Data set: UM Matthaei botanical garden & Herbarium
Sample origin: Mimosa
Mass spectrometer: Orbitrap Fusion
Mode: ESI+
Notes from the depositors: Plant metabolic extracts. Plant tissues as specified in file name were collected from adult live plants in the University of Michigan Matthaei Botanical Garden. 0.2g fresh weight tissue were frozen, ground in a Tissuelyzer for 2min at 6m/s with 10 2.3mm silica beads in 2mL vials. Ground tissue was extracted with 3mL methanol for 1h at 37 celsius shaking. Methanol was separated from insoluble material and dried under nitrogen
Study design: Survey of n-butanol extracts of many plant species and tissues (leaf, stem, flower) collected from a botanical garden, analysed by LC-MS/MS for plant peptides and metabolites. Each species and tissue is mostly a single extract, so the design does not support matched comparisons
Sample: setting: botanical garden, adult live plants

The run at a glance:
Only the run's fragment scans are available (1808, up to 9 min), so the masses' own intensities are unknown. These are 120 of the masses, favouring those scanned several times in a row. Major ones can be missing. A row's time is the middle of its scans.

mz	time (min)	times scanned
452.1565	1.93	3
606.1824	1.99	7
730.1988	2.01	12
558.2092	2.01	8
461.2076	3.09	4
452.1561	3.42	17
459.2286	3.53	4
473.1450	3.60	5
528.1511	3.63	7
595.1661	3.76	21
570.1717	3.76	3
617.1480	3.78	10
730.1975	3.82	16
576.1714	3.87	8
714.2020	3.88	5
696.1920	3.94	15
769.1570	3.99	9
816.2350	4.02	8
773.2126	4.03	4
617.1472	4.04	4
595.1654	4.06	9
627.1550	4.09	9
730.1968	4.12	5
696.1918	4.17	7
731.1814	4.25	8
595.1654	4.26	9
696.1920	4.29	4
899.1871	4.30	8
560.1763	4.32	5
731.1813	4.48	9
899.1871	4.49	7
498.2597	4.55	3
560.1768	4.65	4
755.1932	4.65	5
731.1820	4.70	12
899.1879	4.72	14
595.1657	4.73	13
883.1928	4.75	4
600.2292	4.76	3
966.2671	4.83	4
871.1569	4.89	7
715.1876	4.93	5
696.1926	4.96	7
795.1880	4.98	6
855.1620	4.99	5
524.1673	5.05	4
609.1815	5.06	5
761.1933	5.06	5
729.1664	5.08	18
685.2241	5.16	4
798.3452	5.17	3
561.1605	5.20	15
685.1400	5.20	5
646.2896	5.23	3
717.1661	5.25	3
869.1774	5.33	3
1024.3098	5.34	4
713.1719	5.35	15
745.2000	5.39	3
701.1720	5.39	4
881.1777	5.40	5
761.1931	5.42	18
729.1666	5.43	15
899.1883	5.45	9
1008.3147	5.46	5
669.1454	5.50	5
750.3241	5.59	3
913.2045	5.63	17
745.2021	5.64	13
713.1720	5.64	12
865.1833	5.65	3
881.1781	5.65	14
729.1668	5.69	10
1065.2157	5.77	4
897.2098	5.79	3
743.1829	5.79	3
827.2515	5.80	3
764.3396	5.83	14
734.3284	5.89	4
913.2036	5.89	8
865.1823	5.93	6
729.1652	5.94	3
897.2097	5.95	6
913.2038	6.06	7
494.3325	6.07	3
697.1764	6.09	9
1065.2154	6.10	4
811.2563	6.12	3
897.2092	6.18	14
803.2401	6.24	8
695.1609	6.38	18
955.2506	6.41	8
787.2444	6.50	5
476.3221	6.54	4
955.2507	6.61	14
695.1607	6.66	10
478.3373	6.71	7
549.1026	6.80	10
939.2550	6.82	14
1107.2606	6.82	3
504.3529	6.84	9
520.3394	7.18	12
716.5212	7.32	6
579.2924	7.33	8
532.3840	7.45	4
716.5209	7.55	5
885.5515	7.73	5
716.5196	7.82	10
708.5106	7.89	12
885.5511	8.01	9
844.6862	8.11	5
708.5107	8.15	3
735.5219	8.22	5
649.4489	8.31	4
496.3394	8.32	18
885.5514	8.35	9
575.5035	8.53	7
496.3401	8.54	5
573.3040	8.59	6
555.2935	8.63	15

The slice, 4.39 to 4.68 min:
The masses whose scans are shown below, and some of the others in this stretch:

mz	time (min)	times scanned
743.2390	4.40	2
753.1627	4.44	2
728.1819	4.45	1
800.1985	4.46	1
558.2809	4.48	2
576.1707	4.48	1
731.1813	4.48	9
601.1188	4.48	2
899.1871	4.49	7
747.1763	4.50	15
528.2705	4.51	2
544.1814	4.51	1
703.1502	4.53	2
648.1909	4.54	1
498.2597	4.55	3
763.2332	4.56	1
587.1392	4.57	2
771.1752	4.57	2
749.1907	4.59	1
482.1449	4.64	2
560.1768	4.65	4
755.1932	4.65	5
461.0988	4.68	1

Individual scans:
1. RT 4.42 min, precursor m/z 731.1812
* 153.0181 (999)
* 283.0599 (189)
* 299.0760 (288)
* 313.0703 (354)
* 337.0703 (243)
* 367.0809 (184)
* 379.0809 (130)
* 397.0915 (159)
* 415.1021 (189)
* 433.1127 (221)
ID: C34H35O18+; most likely C34H34O18 as [M+H]+. No structure assigned. Class: Flavonoids.
Peak assignments:
- 283.0599 = C16H11O5+
- 299.0760 = C13H15O8+
- 379.0809 = C21H15O7+
- 397.0915 = C21H17O8+
- 415.1021 = C21H19O9+
- 433.1127 = C21H21O10+

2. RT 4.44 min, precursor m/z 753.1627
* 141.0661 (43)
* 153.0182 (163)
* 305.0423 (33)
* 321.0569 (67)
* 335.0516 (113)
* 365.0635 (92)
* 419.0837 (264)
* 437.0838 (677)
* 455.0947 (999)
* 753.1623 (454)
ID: Elutes with scan 1, and together they fit one molecule, C34H34O18, as [M+H]+ there and [M+Na]+ here. So this ion is probably C34H34NaO18+.
Peak assignments:
- 365.0635 = C18H14NaO7+
- 419.0837 = C16H19O13+
- 455.0947 = C21H20NaO10+
- 753.1623 = C34H34NaO18+ (precursor)

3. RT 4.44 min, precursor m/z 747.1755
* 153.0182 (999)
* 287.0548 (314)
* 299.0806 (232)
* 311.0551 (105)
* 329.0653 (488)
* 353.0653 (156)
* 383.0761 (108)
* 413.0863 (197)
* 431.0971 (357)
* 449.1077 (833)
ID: C34H35O19+; most likely C34H34O19 as [M+H]+. No structure assigned. Class: Flavonoids.
Peak assignments:
- 287.0548 = C15H11O6+
- 311.0551 = C17H11O6+
- 329.0653 = C17H13O7+
- 353.0653 = C19H13O7+
- 383.0761 = C20H15O8+
- 431.0971 = C21H19O10+
- 449.1077 = C21H21O11+

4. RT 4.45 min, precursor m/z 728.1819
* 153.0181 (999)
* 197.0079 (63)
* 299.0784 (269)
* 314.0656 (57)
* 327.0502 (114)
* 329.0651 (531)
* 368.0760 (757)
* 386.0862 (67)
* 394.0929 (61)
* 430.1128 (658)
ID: Tentative composition C34H34NO17+.
Peak assignments:
- 197.0079 = C8H5O6+
- 299.0784 = C13H15O8+
- 314.0656 = C16H12NO6+
- 327.0502 = C17H11O7+
- 368.0760 = C16H16O10+•
- 394.0929 = C21H16NO7+
- 430.1128 = C18H22O12+•

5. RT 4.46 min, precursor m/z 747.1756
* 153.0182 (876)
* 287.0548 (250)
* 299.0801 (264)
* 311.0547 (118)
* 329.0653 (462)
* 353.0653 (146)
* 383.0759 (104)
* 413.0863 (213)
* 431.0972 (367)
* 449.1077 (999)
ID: C34H35O19+; most likely C34H34O19 as [M+H]+. No structure assigned. Class: Flavonoids.
Peak assignments:
- 287.0548 = C15H11O6+
- 329.0653 = C17H13O7+
- 353.0653 = C19H13O7+
- 383.0759 = C20H15O8+
- 431.0972 = C21H19O10+
- 449.1077 = C21H21O11+

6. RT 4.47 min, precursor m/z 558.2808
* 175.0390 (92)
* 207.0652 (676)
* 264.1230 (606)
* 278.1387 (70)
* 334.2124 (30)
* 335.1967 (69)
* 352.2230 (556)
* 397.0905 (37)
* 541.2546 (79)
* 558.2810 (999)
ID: C29H40N3O8+; most likely C29H39N3O8 as [M+H]+. No structure assigned.
Peak assignments:
- 175.0390 = C10H7O3+
- 207.0652 = C11H11O4+
- 264.1230 = C14H18NO4+
- 278.1387 = C15H20NO4+
- 334.2124 = C18H28N3O3+
- 335.1967 = C18H27N2O4+
- 352.2230 = C18H30N3O4+
- 541.2546 = C29H37N2O8+ (loss of NH3)
- 558.2810 = C29H40N3O8+ (precursor)
Possible structures for C29H39N3O8 [M+H]+ (probability):
- N(1),N(8)-bis(sinapoyl)-spermidine, COc1cc(C=CC(=O)NCCCCNCCCNC(=O)C=Cc2cc(OC)c(O)c(OC)c2)cc(OC)c1O 0.54
- COc1cc(C=CC(=O)NCCCCN(CCCN)C(=O)C=Cc2cc(OC)c(O)c(OC)c2)cc(OC)c1O 0.11
- COc1cc(C=CC(=O)NCCCN(CCCCN)C(=O)C=Cc2cc(OC)c(O)c(OC)c2)cc(OC)c1O 0.09
- none of these 0.26

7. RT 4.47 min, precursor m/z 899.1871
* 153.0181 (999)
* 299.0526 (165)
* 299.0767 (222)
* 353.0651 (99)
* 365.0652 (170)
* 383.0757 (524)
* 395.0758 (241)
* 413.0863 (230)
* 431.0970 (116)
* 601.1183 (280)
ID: C41H39O23+; most likely C41H38O23 as [M+H]+. No structure assigned. Class: Flavonoids.
Peak assignments:
- 299.0767 = C13H15O8+
- 395.0758 = C21H15O8+
- 431.0970 = C21H19O10+
- 601.1183 = C28H25O15+

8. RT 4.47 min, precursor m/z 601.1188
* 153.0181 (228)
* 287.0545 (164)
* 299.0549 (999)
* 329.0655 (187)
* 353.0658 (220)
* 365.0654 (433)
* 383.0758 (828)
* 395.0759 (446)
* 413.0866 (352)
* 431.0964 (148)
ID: C28H25O15+; most likely C28H24O15 as [M+H]+. No structure assigned.
Peak assignments:
- 299.0549 = C16H11O6+
- 329.0655 = C17H13O7+
- 353.0658 = C19H13O7+
- 365.0654 = C20H13O7+
- 395.0759 = C21H15O8+
- 413.0866 = C21H17O9+ (loss of C7H8O6)
Possible structures for C28H24O15 [M+H]+ (probability):
- 2''-O-Galloylisoorientin, O=C(OC1C(c2c(O)cc3oc(-c4ccc(O)c(O)c4)cc(=O)c3c2O)OC(CO)C(O)C1O)c1cc(O)c(O)c(O)c1 0.12
- O=C(OC1C(O)C(CO)OC(c2c(O)cc3oc(-c4ccc(O)c(O)c4)cc(=O)c3c2O)C1O)c1cc(O)c(O)c(O)c1 (in silico) 0.07
- none of these 0.81

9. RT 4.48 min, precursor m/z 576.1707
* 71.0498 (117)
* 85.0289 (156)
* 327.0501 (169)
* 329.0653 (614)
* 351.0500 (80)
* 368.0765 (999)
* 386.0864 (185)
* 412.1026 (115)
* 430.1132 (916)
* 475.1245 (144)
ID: Tentative composition C27H30NO13+.
Peak assignments:
- 71.0498 = C4H7O+
- 85.0289 = C4H5O2+
- 327.0501 = C17H11O7+
- 329.0653 = C17H13O7+
- 351.0500 = C19H11O7+
- 368.0765 = C19H14NO7+
- 386.0864 = C16H18O11+•
- 412.1026 = C21H18NO8+ (loss of C6H12O5)
- 430.1132 = C21H20NO9+ (loss of C6H10O4)
- 475.1245 = C23H23O11+ (loss of C4H7NO2)

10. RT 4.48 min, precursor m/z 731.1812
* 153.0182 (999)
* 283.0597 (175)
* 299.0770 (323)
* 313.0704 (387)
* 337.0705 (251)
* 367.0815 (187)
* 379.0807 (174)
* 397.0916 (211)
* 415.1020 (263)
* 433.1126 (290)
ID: C34H35O18+; most likely C34H34O18 as [M+H]+. No structure assigned. Class: Flavonoids.
Peak assignments:
- 299.0770 = C13H15O8+
- 313.0704 = C17H13O6+
- 337.0705 = C19H13O6+
- 367.0815 = C20H15O7+
- 397.0916 = C21H17O8+
- 415.1020 = C21H19O9+
- 433.1126 = C21H21O10+

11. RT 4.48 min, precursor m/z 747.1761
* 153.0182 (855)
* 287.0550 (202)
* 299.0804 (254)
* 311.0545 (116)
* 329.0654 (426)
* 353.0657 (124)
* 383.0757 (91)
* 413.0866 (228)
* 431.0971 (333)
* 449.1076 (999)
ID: C34H35O19+; most likely C34H34O19 as [M+H]+. No structure assigned. Class: Flavonoids.
Peak assignments:
- 287.0550 = C15H11O6+
- 329.0654 = C17H13O7+
- 353.0657 = C19H13O7+
- 413.0866 = C21H17O9+
- 431.0971 = C21H19O10+
- 449.1076 = C21H21O11+

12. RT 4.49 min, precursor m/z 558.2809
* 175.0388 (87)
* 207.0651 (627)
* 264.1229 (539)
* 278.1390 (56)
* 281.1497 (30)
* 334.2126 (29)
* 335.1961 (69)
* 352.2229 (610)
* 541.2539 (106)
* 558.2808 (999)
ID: C29H40N3O8+; most likely C29H39N3O8 as [M+H]+. No structure assigned.
Peak assignments:
- 175.0388 = C10H7O3+
- 207.0651 = C11H11O4+
- 264.1229 = C14H18NO4+
- 278.1390 = C15H20NO4+
- 281.1497 = C14H21N2O4+
- 334.2126 = C18H28N3O3+
- 352.2229 = C18H30N3O4+
- 558.2808 = C29H40N3O8+ (precursor)
Possible structures for C29H39N3O8 [M+H]+ (probability):
- N(1),N(8)-bis(sinapoyl)-spermidine, COc1cc(C=CC(=O)NCCCCNCCCNC(=O)C=Cc2cc(OC)c(O)c(OC)c2)cc(OC)c1O 0.54
- COc1cc(C=CC(=O)NCCCCN(CCCN)C(=O)C=Cc2cc(OC)c(O)c(OC)c2)cc(OC)c1O 0.11
- COc1cc(C=CC(=O)NCCCN(CCCCN)C(=O)C=Cc2cc(OC)c(O)c(OC)c2)cc(OC)c1O 0.09
- none of these 0.26

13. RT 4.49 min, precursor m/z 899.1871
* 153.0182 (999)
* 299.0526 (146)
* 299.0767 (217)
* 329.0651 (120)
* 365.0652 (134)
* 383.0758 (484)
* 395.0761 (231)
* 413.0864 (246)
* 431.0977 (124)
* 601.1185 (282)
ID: C41H39O23+; most likely C41H38O23 as [M+H]+. No structure assigned. Class: Flavonoids.
Peak assignments:
- 299.0767 = C13H15O8+
- 395.0761 = C21H15O8+
- 413.0864 = C21H17O9+
- 431.0977 = C21H19O10+
- 601.1185 = C28H25O15+

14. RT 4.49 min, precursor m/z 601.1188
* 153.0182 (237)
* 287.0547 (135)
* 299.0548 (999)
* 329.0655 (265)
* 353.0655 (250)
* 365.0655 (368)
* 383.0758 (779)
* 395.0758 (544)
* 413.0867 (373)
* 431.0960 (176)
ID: C28H25O15+; most likely C28H24O15 as [M+H]+. No structure assigned.
Peak assignments:
- 299.0548 = C16H11O6+
- 329.0655 = C17H13O7+
- 353.0655 = C19H13O7+
- 365.0655 = C20H13O7+
- 395.0758 = C21H15O8+
- 413.0867 = C21H17O9+ (loss of C7H8O6)
Possible structures for C28H24O15 [M+H]+ (probability):
- 2''-O-Galloylisoorientin, O=C(OC1C(c2c(O)cc3oc(-c4ccc(O)c(O)c4)cc(=O)c3c2O)OC(CO)C(O)C1O)c1cc(O)c(O)c(O)c1 0.12
- O=C(OC1C(O)C(CO)OC(c2c(O)cc3oc(-c4ccc(O)c(O)c4)cc(=O)c3c2O)C1O)c1cc(O)c(O)c(O)c1 (in silico) 0.07
- none of these 0.81

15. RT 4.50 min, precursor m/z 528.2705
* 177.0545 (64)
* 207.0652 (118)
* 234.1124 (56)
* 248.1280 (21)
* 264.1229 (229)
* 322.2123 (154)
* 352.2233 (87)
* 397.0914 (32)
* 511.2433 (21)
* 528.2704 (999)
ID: Composition C28H38N3O7+; not identified further.
Peak assignments:
- 177.0545 = C10H9O3+
- 207.0652 = C11H11O4+
- 234.1124 = C13H16NO3+
- 248.1280 = C14H18NO3+
- 264.1229 = C14H18NO4+
- 322.2123 = C17H28N3O3+
- 352.2233 = C18H30N3O4+ (loss of C10H8O3)
- 528.2704 = C28H38N3O7+ (precursor)

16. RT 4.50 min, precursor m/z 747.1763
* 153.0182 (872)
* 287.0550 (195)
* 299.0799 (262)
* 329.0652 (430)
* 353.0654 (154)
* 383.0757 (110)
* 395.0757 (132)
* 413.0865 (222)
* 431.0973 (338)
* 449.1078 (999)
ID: C34H35O19+; most likely C34H34O19 as [M+H]+. No structure assigned. Class: Flavonoids.
Peak assignments:
- 287.0550 = C15H11O6+
- 353.0654 = C19H13O7+
- 413.0865 = C21H17O9+
- 431.0973 = C21H19O10+
- 449.1078 = C21H21O11+

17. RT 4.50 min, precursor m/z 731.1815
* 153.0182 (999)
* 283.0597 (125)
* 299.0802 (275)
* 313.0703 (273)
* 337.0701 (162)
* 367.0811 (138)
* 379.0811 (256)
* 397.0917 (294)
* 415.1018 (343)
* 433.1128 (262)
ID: C34H35O18+; most likely C34H34O18 as [M+H]+. No structure assigned. Class: Flavonoids.
Peak assignments:
- 367.0811 = C20H15O7+
- 379.0811 = C21H15O7+
- 397.0917 = C21H17O8+
- 433.1128 = C21H21O10+

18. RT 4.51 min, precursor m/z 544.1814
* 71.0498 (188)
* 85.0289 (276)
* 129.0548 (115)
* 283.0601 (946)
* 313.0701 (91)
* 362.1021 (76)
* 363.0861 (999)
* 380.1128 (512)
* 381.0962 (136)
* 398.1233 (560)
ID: Tentative composition C27H30NO11+.
Peak assignments:
- 71.0498 = C4H7O+
- 85.0289 = C4H5O2+
- 129.0548 = C6H9O3+
- 283.0601 = C16H11O5+
- 362.1021 = C21H16NO5+ (loss of C6H14O6)
- 363.0861 = C21H15O6+ (loss of C6H15NO5)
- 380.1128 = C21H18NO6+ (loss of C6H12O5)
- 398.1233 = C21H20NO7+ (loss of C6H10O4)

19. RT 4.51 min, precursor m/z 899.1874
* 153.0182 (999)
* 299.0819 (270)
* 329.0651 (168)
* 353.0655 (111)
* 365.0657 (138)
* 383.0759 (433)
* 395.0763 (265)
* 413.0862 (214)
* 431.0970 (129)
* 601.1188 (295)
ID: C41H39O23+; most likely C41H38O23 as [M+H]+. No structure assigned. Class: Flavonoids.
Peak assignments:
- 353.0655 = C19H13O7+
- 365.0657 = C20H13O7+
- 383.0759 = C20H15O8+
- 395.0763 = C21H15O8+
- 431.0970 = C21H19O10+
- 601.1188 = C28H25O15+

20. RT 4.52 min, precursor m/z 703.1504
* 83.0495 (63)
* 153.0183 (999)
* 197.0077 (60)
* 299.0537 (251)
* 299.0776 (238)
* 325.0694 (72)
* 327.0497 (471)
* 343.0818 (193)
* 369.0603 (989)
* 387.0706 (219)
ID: Composition C32H31O18+; not identified further.
Peak assignments:
- 83.0495 = C5H7O+
- 299.0776 = C13H15O8+
- 327.0497 = C17H11O7+
- 343.0818 = C18H15O7+
- 369.0603 = C19H13O8+

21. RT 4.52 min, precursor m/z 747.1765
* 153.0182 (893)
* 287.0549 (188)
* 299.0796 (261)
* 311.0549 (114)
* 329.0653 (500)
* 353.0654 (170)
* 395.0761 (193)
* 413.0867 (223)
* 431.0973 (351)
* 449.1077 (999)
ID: C34H35O19+; most likely C34H34O19 as [M+H]+. No structure assigned. Class: Flavonoids.
Peak assignments:
- 287.0549 = C15H11O6+
- 311.0549 = C17H11O6+
- 329.0653 = C17H13O7+
- 353.0654 = C19H13O7+
- 395.0761 = C21H15O8+
- 413.0867 = C21H17O9+
- 431.0973 = C21H19O10+
- 449.1077 = C21H21O11+

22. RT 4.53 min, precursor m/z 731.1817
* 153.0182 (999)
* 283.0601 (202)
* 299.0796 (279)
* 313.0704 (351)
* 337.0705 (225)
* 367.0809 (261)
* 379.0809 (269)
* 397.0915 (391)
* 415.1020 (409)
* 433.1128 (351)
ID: C34H35O18+; most likely C34H34O18 as [M+H]+. No structure assigned. Class: Flavonoids.
Peak assignments:
- 283.0601 = C16H11O5+
- 313.0704 = C17H13O6+
- 337.0705 = C19H13O6+
- 367.0809 = C20H15O7+
- 397.0915 = C21H17O8+
- 415.1020 = C21H19O9+
- 433.1128 = C21H21O10+

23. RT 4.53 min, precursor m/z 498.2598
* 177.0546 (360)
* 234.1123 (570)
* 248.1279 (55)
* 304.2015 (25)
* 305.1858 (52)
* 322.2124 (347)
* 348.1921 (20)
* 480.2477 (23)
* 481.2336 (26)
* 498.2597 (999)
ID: Neutral formula C27H35N3O6 ([M+H]+); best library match Di-feruloyl-spermidine, SMILES COc1cc(C=CC(=O)NCCCCNCCCNC(=O)C=Cc2ccc(O)c(OC)c2)ccc1O. Belongs to Phenols.
Peak assignments:
- 177.0546 = C10H9O3+ feruloyl acylium
- 234.1123 = C13H16NO3+ (piece *CCCNC(=O)C=Cc1ccc(O)c(OC)c1)
- 305.1858 = C17H25N2O3+ (loss of C10H11NO3)
- 322.2124 = C17H28N3O3+ (loss of C10H8O3)
- 498.2597 = C27H36N3O6+ (precursor)

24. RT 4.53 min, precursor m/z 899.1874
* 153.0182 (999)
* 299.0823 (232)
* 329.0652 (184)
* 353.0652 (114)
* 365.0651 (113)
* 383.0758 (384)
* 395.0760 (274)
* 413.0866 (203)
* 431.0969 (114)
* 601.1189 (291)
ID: C41H39O23+; most likely C41H38O23 as [M+H]+. No structure assigned.
Peak assignments:
- 383.0758 = C20H15O8+
- 395.0760 = C21H15O8+
- 413.0866 = C21H17O9+
- 431.0969 = C21H19O10+
- 601.1189 = C28H25O15+

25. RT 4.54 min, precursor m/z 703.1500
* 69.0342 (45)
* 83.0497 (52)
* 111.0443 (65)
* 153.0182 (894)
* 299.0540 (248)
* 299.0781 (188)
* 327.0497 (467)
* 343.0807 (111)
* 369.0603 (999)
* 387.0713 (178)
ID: Composition C32H31O18+; not identified further.
Peak assignments:
- 69.0342 = C4H5O+
- 83.0497 = C5H7O+
- 111.0443 = C6H7O2+
- 299.0781 = C13H15O8+
- 327.0497 = C17H11O7+
- 369.0603 = C19H13O8+
- 387.0713 = C19H15O9+

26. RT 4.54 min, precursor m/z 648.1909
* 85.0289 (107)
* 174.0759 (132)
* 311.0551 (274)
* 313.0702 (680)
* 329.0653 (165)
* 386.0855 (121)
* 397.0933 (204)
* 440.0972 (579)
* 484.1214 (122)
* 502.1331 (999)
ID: Tentative composition C30H34NO15+.
Peak assignments:
- 85.0289 = C4H5O2+
- 174.0759 = C7H12NO4+
- 311.0551 = C17H11O6+
- 329.0653 = C17H13O7+
- 386.0855 = C16H18O11+•
- 397.0933 = C21H17O8+
- 440.0972 = C19H20O12+•
- 484.1214 = C21H24O13+•
- 502.1331 = C21H26O14+•

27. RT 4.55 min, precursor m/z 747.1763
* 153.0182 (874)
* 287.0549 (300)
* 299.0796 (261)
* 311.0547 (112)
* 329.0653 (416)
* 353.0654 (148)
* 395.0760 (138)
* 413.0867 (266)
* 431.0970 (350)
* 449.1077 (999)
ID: C34H35O19+; most likely C34H34O19 as [M+H]+. No structure assigned.
Peak assignments:
- 287.0549 = C15H11O6+
- 311.0547 = C17H11O6+
- 329.0653 = C17H13O7+
- 353.0654 = C19H13O7+
- 395.0760 = C21H15O8+
- 413.0867 = C21H17O9+
- 431.0970 = C21H19O10+
- 449.1077 = C21H21O11+

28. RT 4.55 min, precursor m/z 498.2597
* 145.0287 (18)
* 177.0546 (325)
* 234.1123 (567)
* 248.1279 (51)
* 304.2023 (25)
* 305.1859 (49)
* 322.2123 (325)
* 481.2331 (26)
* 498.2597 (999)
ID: Neutral formula C27H35N3O6 ([M+H]+); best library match Di-feruloyl-spermidine, SMILES COc1cc(C=CC(=O)NCCCCNCCCNC(=O)C=Cc2ccc(O)c(OC)c2)ccc1O. Class: Phenols.
Peak assignments:
- 145.0287 = C9H5O2+
- 177.0546 = C10H9O3+ feruloyl acylium
- 234.1123 = C13H16NO3+ (piece *CCCNC(=O)C=Cc1ccc(O)c(OC)c1)
- 305.1859 = C17H25N2O3+ (loss of C10H11NO3)
- 322.2123 = C17H28N3O3+ (loss of C10H8O3)
- 498.2597 = C27H36N3O6+ (precursor)

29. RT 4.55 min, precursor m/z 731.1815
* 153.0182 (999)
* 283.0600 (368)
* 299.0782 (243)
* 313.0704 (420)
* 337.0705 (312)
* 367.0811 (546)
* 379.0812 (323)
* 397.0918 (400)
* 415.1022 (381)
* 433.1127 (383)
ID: C34H35O18+; most likely C34H34O18 as [M+H]+. No structure assigned. Class: Flavonoids.
Peak assignments:
- 283.0600 = C16H11O5+
- 299.0782 = C13H15O8+
- 313.0704 = C17H13O6+
- 337.0705 = C19H13O6+
- 367.0811 = C20H15O7+
- 379.0812 = C21H15O7+
- 397.0918 = C21H17O8+
- 415.1022 = C21H19O9+
- 433.1127 = C21H21O10+

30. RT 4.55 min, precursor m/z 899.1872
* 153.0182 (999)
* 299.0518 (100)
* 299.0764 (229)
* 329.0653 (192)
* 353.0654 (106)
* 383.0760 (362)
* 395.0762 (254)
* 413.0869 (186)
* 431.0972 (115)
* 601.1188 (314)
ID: C41H39O23+; most likely C41H38O23 as [M+H]+. No structure assigned.
Peak assignments:
- 299.0764 = C13H15O8+
- 329.0653 = C17H13O7+
- 353.0654 = C19H13O7+
- 383.0760 = C20H15O8+
- 395.0762 = C21H15O8+
- 413.0869 = C21H17O9+
- 431.0972 = C21H19O10+
- 601.1188 = C28H25O15+

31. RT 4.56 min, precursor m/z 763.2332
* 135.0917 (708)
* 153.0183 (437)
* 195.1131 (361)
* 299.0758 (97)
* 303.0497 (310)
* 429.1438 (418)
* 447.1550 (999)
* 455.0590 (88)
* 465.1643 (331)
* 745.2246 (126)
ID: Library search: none. No formula scored well. Neutral losses: H2O to 745.2246. Fragments with one fitting formula: 135.0917 C8H11N2+.

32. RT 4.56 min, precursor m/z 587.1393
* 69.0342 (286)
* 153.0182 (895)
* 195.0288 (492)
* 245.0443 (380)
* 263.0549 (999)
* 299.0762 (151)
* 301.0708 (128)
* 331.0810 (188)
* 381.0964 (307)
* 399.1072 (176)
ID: C28H27O14+; most likely C28H26O14 as [M+H]+. No structure assigned. Class: Flavonoids.
Peak assignments:
- 69.0342 = C4H5O+
- 195.0288 = C9H7O5+
- 245.0443 = C13H9O5+
- 263.0549 = C13H11O6+
- 299.0762 = C13H15O8+
- 301.0708 = C16H13O6+
- 331.0810 = C17H15O7+
- 399.1072 = C21H19O8+ (loss of C7H8O6)

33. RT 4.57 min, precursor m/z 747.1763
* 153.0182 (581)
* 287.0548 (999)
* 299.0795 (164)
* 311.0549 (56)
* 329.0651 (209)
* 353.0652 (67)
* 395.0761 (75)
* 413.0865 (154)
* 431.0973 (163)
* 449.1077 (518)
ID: C34H35O19+; most likely C34H34O19 as [M+H]+. No structure assigned.
Peak assignments:
- 287.0548 = C15H11O6+
- 311.0549 = C17H11O6+
- 395.0761 = C21H15O8+
- 413.0865 = C21H17O9+
- 431.0973 = C21H19O10+
- 449.1077 = C21H21O11+

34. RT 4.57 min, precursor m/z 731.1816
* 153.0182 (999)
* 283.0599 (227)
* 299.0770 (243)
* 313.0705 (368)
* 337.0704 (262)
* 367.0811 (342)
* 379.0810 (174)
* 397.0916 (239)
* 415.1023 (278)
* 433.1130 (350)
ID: C34H35O18+; most likely C34H34O18 as [M+H]+. No structure assigned. Class: Flavonoids.
Peak assignments:
- 283.0599 = C16H11O5+
- 299.0770 = C13H15O8+
- 313.0705 = C17H13O6+
- 337.0704 = C19H13O6+
- 367.0811 = C20H15O7+
- 379.0810 = C21H15O7+
- 397.0916 = C21H17O8+
- 415.1023 = C21H19O9+
- 433.1130 = C21H21O10+

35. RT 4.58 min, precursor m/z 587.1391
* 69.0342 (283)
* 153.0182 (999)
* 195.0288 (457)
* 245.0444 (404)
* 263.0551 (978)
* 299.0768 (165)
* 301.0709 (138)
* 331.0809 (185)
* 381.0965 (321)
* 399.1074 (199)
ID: C28H27O14+; most likely C28H26O14 as [M+H]+. No structure assigned. Class: Flavonoids.
Peak assignments:
- 69.0342 = C4H5O+
- 195.0288 = C9H7O5+
- 245.0444 = C13H9O5+
- 263.0551 = C13H11O6+
- 299.0768 = C13H15O8+
- 301.0709 = C16H13O6+
- 399.1074 = C21H19O8+ (loss of C7H8O6)

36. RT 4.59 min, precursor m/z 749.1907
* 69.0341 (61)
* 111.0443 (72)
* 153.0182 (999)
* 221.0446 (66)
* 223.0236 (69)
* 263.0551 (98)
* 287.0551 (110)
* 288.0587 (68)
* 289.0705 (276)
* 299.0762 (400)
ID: Tentative composition C34H37O19+.
Peak assignments:
- 69.0341 = C4H5O+
- 111.0443 = C6H7O2+
- 221.0446 = C11H9O5+
- 223.0236 = C10H7O6+
- 263.0551 = C13H11O6+
- 287.0551 = C15H11O6+
- 289.0705 = C15H13O6+
- 299.0762 = C13H15O8+

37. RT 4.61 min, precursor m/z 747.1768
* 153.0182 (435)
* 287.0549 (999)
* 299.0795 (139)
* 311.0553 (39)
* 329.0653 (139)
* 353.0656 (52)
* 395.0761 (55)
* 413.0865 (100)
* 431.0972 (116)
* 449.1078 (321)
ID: C34H35O19+; most likely C34H34O19 as [M+H]+. No structure assigned. Class: Flavonoids.
Peak assignments:
- 287.0549 = C15H11O6+
- 329.0653 = C17H13O7+
- 353.0656 = C19H13O7+
- 395.0761 = C21H15O8+
- 413.0865 = C21H17O9+
- 431.0972 = C21H19O10+
- 449.1078 = C21H21O11+

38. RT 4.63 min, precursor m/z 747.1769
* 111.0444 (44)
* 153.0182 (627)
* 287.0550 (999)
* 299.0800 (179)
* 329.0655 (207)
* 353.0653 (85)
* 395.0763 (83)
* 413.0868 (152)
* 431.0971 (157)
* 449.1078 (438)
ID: C34H35O19+; most likely C34H34O19 as [M+H]+. No structure assigned. Class: Flavonoids.
Peak assignments:
- 111.0444 = C6H7O2+
- 287.0550 = C15H11O6+
- 329.0655 = C17H13O7+
- 353.0653 = C19H13O7+
- 395.0763 = C21H15O8+
- 413.0868 = C21H17O9+
- 431.0971 = C21H19O10+
- 449.1078 = C21H21O11+

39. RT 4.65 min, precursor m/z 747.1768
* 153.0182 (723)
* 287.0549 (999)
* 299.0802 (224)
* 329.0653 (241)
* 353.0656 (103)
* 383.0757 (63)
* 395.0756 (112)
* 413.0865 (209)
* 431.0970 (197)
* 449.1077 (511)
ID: C34H35O19+; most likely C34H34O19 as [M+H]+. No structure assigned. Class: Flavonoids.
Peak assignments:
- 287.0549 = C15H11O6+
- 353.0656 = C19H13O7+
- 413.0865 = C21H17O9+
- 431.0970 = C21H19O10+
- 449.1077 = C21H21O11+

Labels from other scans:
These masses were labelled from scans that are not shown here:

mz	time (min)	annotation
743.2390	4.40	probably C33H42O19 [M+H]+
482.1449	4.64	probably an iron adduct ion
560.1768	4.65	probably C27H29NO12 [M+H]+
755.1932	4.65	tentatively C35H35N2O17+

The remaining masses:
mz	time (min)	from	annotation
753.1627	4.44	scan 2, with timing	probably [M+Na]+ of the molecule that gives 731.1813 (C34H34O18)
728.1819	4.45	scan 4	tentatively C34H34NO17+
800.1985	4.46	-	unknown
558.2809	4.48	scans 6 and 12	probably C29H39N3O8 [M+H]+
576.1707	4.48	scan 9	tentatively C27H30NO13+
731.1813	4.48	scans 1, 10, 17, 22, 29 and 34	probably C34H34O18 [M+H]+
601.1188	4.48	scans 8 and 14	probably C28H24O15 [M+H]+
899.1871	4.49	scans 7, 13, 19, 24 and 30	probably C41H38O23 [M+H]+
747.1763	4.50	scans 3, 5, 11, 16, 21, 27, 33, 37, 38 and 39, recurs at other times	probably C34H34O19 [M+H]+ (perhaps background, or a peak's tail)
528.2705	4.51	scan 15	C28H38N3O7+
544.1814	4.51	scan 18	tentatively C27H30NO11+
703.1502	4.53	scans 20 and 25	C32H31O18+
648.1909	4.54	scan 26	tentatively C30H34NO15+
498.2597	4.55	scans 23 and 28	putatively Di-feruloyl-spermidine, C27H35N3O6 [M+H]+
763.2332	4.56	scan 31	unknown
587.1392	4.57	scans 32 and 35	probably C28H26O14 [M+H]+
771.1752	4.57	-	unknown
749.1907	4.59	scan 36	tentatively C34H37O19+
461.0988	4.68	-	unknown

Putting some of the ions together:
- At 4.48 min, 2 masses probably come from one molecule, C34H34O18: 731.1813 [M+H]+ and 753.1627 [M+Na]+.